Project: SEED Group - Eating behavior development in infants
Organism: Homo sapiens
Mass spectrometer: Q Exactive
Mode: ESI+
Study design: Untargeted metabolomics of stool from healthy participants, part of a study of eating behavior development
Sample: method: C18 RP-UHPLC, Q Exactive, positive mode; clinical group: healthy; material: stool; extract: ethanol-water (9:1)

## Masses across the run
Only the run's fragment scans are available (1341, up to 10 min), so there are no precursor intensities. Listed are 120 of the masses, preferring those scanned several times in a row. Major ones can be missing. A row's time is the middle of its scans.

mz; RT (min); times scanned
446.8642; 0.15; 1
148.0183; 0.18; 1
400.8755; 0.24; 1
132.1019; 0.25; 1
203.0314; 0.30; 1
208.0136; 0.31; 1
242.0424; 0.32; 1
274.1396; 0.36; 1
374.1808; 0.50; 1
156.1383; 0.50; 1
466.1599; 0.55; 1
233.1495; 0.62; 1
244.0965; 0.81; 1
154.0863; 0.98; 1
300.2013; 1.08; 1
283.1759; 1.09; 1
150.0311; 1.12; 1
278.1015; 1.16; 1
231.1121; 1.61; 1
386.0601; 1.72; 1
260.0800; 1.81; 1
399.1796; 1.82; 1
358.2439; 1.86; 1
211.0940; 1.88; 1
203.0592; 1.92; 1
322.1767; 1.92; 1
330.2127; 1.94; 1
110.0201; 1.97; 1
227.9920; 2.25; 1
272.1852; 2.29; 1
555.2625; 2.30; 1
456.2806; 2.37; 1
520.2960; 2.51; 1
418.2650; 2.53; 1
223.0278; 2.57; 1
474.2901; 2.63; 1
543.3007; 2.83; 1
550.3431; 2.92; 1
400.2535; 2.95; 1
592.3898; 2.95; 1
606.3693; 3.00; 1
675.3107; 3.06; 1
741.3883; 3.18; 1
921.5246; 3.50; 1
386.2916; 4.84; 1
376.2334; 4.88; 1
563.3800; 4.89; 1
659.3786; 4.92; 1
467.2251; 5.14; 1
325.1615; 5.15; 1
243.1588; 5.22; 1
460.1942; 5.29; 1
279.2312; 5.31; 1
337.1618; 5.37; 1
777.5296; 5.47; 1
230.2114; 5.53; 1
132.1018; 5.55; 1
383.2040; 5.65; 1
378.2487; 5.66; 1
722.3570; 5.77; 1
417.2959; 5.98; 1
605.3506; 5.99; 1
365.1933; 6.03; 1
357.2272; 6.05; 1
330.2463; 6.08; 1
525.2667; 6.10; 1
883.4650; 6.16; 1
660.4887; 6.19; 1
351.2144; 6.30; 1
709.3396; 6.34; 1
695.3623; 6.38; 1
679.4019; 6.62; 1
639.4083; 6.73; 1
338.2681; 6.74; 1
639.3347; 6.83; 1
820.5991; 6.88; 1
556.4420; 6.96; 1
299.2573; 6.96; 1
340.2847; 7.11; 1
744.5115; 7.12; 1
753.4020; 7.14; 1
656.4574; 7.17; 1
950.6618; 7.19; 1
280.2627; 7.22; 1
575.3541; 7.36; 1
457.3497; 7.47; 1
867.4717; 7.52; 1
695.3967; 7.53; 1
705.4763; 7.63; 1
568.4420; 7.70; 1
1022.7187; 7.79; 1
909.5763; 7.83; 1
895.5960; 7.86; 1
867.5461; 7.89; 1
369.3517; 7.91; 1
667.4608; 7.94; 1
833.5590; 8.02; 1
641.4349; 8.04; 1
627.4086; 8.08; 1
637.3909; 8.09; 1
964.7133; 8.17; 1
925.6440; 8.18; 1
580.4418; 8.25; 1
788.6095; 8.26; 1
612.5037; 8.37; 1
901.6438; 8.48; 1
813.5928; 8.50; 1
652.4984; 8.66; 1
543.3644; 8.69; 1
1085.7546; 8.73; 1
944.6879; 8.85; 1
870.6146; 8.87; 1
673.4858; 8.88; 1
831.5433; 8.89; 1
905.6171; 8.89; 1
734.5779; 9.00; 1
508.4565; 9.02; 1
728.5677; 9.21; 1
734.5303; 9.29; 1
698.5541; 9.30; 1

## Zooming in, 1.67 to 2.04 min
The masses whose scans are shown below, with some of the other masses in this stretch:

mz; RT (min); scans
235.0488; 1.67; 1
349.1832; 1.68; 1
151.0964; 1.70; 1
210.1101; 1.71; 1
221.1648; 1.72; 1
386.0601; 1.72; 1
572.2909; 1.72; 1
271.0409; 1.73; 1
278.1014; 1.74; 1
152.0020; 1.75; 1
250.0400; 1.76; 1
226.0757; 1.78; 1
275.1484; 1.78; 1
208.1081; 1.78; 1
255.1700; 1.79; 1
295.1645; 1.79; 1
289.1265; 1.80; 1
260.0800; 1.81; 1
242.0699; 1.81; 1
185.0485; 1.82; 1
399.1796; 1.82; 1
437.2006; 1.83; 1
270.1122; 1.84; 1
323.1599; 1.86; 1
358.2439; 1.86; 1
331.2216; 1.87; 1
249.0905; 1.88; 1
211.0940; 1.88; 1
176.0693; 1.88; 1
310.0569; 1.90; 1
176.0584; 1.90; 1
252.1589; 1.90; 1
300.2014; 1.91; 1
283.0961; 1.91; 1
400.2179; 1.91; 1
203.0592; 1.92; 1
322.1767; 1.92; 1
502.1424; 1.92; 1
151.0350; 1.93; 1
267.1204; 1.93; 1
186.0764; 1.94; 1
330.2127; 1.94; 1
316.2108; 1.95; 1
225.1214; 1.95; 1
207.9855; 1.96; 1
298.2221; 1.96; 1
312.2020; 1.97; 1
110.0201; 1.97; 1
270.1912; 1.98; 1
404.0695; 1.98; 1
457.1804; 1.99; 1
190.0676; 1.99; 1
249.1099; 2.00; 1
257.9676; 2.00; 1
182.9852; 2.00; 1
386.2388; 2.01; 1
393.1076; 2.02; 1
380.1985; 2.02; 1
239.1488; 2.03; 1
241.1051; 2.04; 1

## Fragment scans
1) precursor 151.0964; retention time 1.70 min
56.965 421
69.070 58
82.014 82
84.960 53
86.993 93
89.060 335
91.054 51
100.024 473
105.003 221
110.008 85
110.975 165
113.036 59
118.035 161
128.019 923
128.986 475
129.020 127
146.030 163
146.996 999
Ion formula C6H15O4+; adduct and structure open. A better scan would help confirm this. Much of the strong signal is not assigned to this ion.

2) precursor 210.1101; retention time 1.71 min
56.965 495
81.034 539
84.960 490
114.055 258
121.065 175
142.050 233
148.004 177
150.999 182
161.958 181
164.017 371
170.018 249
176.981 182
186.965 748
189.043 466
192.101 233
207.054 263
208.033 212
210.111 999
Ion formula C9H17NNaO3+; adduct and structure open. This ion alone may not settle the call. Much of the strong signal is not assigned to this ion.

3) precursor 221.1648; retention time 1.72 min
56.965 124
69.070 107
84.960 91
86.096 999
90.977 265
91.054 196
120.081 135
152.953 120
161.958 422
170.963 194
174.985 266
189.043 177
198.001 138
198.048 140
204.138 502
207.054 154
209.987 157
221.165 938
Ion formula C13H21N2O+; adduct and structure open. A better scan would help confirm this.

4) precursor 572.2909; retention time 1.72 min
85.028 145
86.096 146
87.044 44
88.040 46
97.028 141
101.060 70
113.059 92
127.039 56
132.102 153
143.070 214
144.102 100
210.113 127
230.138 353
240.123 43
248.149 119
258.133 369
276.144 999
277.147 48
Ion formula probably C24H46NO14+. Estimated probability 0.75.
Fragment ions: 276.144 = C12H22NO6+; 258.133 = C12H20NO5+; 248.149 = C11H22NO5+; 240.123 = C12H18NO4+; 230.138 = C11H20NO4+; 210.113 = C11H16NO3+; 144.102 = C7H14NO2+; 143.070 = C7H11O3+; 132.102 = C6H14NO2+; 127.039 = C6H7O3+; 113.059 = C6H9O2+; 101.060 = C5H9O2+; 97.028 = C5H5O2+; 88.040 = C3H6NO2+; 87.044 = C4H7O2+; 86.096 = C5H12N+; 85.028 = C4H5O2+

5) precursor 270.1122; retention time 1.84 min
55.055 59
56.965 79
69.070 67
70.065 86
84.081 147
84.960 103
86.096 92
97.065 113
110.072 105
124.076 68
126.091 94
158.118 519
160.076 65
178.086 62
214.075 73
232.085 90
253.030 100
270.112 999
By mass alone: 158.118 C8H16NO2+, 97.065 C6H9O+, 86.096 C5H12N+, 84.081 C5H10N+, 70.065 C4H8N+, 69.070 C5H9+, 55.055 C4H7+. Possible markers: 86.096 (leucine or isoleucine immonium), 84.081 (lysine or pipecolate immonium), 70.065 (proline immonium).

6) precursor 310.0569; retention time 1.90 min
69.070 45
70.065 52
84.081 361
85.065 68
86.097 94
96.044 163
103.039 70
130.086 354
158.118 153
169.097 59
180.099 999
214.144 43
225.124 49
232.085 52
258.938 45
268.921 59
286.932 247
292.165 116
By mass alone: 103.039 C4H7O3+, 86.097 C5H12N+, 84.081 C5H10N+, 70.065 C4H8N+. Possible markers: 84.081 (lysine or pipecolate immonium).

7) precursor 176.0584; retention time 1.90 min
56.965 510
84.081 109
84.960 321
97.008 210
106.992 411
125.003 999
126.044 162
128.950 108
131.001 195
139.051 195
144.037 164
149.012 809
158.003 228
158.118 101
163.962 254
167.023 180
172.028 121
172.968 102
Neutral losses: C2H7N to 131.001. By mass alone: 84.081 C5H10N+.

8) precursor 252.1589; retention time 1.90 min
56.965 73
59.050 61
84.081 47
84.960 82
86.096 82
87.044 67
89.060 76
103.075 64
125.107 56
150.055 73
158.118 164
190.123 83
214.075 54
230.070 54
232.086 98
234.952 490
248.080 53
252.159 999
Ion formula C14H22NO3+; adduct and structure open. A better scan would help confirm this.

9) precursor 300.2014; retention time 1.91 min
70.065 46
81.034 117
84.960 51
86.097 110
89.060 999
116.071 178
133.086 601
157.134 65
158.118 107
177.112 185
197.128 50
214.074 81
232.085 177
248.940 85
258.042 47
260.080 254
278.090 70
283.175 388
Tentatively Hexaethylene glycol, OCCOCCOCCOCCOCCOCCO (C12H26O7, [M+NH4]+). Estimated probability 0.67.
Fragment ions: 283.175 = C12H27O7+ loss of NH3; 158.118 = C8H16NO2+; 89.060 = C4H9O2+; 81.034 = C5H5O+
Candidates for C12H26O7 [M+NH4]+, with the chance of each: Hexaethylene glycol, OCCOCCOCCOCCOCCOCCO (0.67); other (0.33)

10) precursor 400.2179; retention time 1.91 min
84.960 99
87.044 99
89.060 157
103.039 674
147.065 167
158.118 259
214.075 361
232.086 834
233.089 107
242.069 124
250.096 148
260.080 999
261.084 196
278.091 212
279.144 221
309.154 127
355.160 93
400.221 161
Ion formula probably C16H34NO10+. A better scan would help confirm this.

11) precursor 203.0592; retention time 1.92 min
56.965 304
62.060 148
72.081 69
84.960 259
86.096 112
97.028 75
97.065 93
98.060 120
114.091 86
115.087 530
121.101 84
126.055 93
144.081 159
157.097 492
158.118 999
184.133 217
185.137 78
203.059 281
By mass alone: 115.087 C5H11N2O+, 114.091 C6H12NO+, 86.096 C5H12N+, 72.081 C4H10N+, 62.060 C2H8NO+.

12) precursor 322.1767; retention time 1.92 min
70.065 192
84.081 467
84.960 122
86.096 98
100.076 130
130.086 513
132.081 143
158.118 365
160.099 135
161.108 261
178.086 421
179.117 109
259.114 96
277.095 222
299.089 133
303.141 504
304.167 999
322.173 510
Neutral losses: H2O to 304.167. By mass alone: 161.108 C10H13N2+, 158.118 C8H16NO2+, 132.081 C9H10N+, 130.086 C6H12NO2+, 86.096 C5H12N+, 84.081 C5H10N+, 70.065 C4H8N+. Possible markers: 84.081 (lysine or pipecolate immonium), 70.065 (proline immonium).

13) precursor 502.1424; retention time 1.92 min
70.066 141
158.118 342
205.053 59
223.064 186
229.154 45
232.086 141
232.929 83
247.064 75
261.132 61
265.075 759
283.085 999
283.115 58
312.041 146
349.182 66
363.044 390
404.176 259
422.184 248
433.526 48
Ranked ion formulas (unconfirmed): C27H24N3O5S+ 0.11. By mass alone: 158.118 C8H16NO2+, 70.066 C4H8N+.

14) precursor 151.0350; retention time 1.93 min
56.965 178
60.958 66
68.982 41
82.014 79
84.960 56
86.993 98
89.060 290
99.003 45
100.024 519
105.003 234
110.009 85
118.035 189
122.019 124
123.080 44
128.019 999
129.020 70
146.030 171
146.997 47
Probably not a sample metabolite as such: magnesium adduct ion, MgC5H7N2O2+. A better scan would help confirm this. Estimated probability 0.77.

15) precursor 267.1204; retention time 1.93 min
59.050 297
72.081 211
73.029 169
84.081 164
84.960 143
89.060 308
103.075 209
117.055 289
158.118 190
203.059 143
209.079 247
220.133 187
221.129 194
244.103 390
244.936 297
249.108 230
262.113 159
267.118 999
By mass alone: 158.118 C8H16NO2+, 117.055 C5H9O3+, 89.060 C4H9O2+, 84.081 C5H10N+, 73.029 C3H5O2+, 72.081 C4H10N+, 59.050 C3H7O+. Possible markers: 89.060 (polyethylene glycol unit), 84.081 (lysine or pipecolate immonium).

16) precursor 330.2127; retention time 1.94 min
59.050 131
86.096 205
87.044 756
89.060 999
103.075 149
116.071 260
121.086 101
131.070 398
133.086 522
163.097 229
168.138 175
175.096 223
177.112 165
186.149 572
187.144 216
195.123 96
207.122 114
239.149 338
Ion formula probably C13H32NO8+. This ion alone may not settle the call. Estimated probability 0.84.
Fragment ions: 239.149 = C10H23O6+ loss of C3H9NO2; 195.123 = C8H19O5+; 186.149 = C10H20NO2+; 177.112 = C8H17O4+; 175.096 = C8H15O4+; 168.138 = C10H18NO+; 163.097 = C7H15O4+; 131.070 = C6H11O3+; 121.086 = C5H13O3+; 116.071 = C5H10NO2+; 103.075 = C5H11O2+; 89.060 = C4H9O2+; 87.044 = C4H7O2+; 86.096 = C5H12N+; 59.050 = C3H7O+

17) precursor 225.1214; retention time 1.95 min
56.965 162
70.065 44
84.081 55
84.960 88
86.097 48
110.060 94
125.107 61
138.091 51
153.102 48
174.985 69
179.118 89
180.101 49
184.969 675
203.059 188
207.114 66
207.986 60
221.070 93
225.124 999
By mass alone: 153.102 C8H13N2O+, 125.107 C7H13N2+, 86.097 C5H12N+, 84.081 C5H10N+, 70.065 C4H8N+.

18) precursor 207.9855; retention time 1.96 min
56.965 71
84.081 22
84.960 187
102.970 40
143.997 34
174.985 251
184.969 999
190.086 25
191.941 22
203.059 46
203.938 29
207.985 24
Reads as inorganic or metal-containing ion. Estimated probability 0.80.

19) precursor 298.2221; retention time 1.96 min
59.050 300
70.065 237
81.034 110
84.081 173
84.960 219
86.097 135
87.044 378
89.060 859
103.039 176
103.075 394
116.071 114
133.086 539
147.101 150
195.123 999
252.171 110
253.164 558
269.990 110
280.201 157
Neutral losses: C2H7N to 253.164. By mass alone: 89.060 C4H9O2+, 87.044 C4H7O2+, 86.097 C5H12N+, 84.081 C5H10N+, 81.034 C5H5O+, 70.065 C4H8N+, 59.050 C3H7O+. Possible markers: 89.060 (polyethylene glycol unit), 84.081 (lysine or pipecolate immonium), 70.065 (proline immonium).

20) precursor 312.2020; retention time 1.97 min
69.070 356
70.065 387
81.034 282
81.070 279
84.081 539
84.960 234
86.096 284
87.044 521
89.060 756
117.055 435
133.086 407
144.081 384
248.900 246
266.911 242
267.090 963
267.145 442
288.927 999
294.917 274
Ion formula probably C13H30NO7+. A better scan would help confirm this. Estimated probability 0.85.
Fragment ions: 267.145 = C11H23O7+ loss of C2H7N; 117.055 = C5H9O3+; 89.060 = C4H9O2+; 87.044 = C4H7O2+; 81.070 = C6H9+; 81.034 = C5H5O+; 69.070 = C5H9+

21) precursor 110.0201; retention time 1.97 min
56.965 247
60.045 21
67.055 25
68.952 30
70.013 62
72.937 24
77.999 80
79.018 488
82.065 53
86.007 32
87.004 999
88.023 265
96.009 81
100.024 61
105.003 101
Reads as inorganic or metal-containing ion. A better scan would help confirm this. Estimated probability 0.89.

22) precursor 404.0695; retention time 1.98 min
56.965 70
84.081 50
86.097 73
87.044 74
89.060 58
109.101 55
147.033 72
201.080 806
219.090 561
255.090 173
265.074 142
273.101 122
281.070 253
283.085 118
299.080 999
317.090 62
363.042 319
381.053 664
By mass alone: 109.101 C8H13+, 89.060 C4H9O2+, 87.044 C4H7O2+, 86.097 C5H12N+, 84.081 C5H10N+.

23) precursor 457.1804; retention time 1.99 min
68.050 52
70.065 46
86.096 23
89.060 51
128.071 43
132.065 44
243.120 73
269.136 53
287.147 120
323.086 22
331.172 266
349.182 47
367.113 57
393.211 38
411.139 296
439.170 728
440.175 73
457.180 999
Ranked ion formulas (unconfirmed): C24H29N2O5S+ 0.08. Neutral losses: H2O to 439.170, C2H6O to 411.139. By mass alone: 132.065 C5H10NO3+, 89.060 C4H9O2+, 70.065 C4H8N+, 68.050 C4H6N+.

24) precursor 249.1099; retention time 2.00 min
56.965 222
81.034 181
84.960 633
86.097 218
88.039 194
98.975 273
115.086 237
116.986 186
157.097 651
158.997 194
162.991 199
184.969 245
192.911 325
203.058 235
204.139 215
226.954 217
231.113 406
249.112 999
By mass alone: 157.097 C7H13N2O2+, 115.086 C5H11N2O+, 88.039 C3H6NO2+, 86.097 C5H12N+, 81.034 C5H5O+. Possible markers: 86.097 (leucine or isoleucine immonium).

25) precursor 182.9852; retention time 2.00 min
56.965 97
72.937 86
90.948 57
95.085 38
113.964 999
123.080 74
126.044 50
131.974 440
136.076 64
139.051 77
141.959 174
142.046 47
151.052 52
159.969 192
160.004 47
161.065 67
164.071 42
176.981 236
Reads as inorganic or metal-containing ion. Estimated probability 0.80.

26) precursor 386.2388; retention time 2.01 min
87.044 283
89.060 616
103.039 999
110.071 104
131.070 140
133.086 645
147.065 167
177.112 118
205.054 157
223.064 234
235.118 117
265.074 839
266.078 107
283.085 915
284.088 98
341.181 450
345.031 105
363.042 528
Likely formula C16H32O9 ([M+NH4]+, ion C16H36NO9+). A better scan would help confirm this. Estimated probability 0.81.
Fragment ions: 341.181 = C14H29O9+ loss of C2H7N; 177.112 = C8H17O4+; 147.065 = C6H11O4+; 131.070 = C6H11O3+; 103.039 = C4H7O3+; 89.060 = C4H9O2+; 87.044 = C4H7O2+

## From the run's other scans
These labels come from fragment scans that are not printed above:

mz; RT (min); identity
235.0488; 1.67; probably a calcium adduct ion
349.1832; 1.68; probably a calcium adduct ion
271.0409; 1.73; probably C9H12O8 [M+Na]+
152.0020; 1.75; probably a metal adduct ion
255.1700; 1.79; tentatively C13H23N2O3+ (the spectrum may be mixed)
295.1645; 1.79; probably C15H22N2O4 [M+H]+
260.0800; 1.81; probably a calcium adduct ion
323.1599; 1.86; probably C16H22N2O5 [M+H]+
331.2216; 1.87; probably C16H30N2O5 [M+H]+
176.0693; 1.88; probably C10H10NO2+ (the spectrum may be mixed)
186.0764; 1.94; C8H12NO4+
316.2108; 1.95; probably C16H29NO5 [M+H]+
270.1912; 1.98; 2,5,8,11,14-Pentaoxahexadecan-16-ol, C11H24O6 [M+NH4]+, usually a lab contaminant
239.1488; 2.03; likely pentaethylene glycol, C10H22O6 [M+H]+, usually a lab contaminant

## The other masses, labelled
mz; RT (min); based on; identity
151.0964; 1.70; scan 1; probably C6H15O4+ (the spectrum may be mixed)
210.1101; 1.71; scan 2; probably C9H17NNaO3+ (the spectrum may be mixed)
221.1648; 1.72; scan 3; probably C13H21N2O+
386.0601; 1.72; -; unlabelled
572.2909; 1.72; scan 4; tentatively C24H46NO14+
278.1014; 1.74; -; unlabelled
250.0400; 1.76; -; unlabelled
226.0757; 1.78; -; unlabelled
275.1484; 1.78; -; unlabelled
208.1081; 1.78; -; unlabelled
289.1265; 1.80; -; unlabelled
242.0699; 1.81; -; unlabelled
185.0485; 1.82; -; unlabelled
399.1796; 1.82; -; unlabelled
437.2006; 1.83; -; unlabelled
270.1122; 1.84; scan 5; unlabelled
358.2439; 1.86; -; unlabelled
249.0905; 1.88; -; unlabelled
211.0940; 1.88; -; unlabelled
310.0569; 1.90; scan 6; unlabelled
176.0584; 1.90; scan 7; unlabelled
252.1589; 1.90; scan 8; probably C14H22NO3+
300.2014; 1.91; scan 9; tentatively Hexaethylene glycol, C12H26O7 [M+NH4]+, usually a lab contaminant
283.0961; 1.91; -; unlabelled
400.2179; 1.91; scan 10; tentatively C16H34NO10+
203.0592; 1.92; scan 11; unlabelled
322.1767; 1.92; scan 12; unlabelled
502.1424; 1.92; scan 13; unlabelled
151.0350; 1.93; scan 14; probably a magnesium adduct ion
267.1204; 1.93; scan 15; unlabelled
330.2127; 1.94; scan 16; tentatively C13H32NO8+
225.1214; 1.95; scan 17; unlabelled
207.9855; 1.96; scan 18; probably an inorganic or metal-containing ion
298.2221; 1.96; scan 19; unlabelled
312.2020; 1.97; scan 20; tentatively C13H30NO7+
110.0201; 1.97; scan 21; probably an inorganic or metal-containing ion
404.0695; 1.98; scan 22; unlabelled
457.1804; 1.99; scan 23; unlabelled
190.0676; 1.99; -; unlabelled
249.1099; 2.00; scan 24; unlabelled
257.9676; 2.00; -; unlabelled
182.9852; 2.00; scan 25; probably an inorganic or metal-containing ion
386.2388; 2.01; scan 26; probably C16H32O9 [M+NH4]+
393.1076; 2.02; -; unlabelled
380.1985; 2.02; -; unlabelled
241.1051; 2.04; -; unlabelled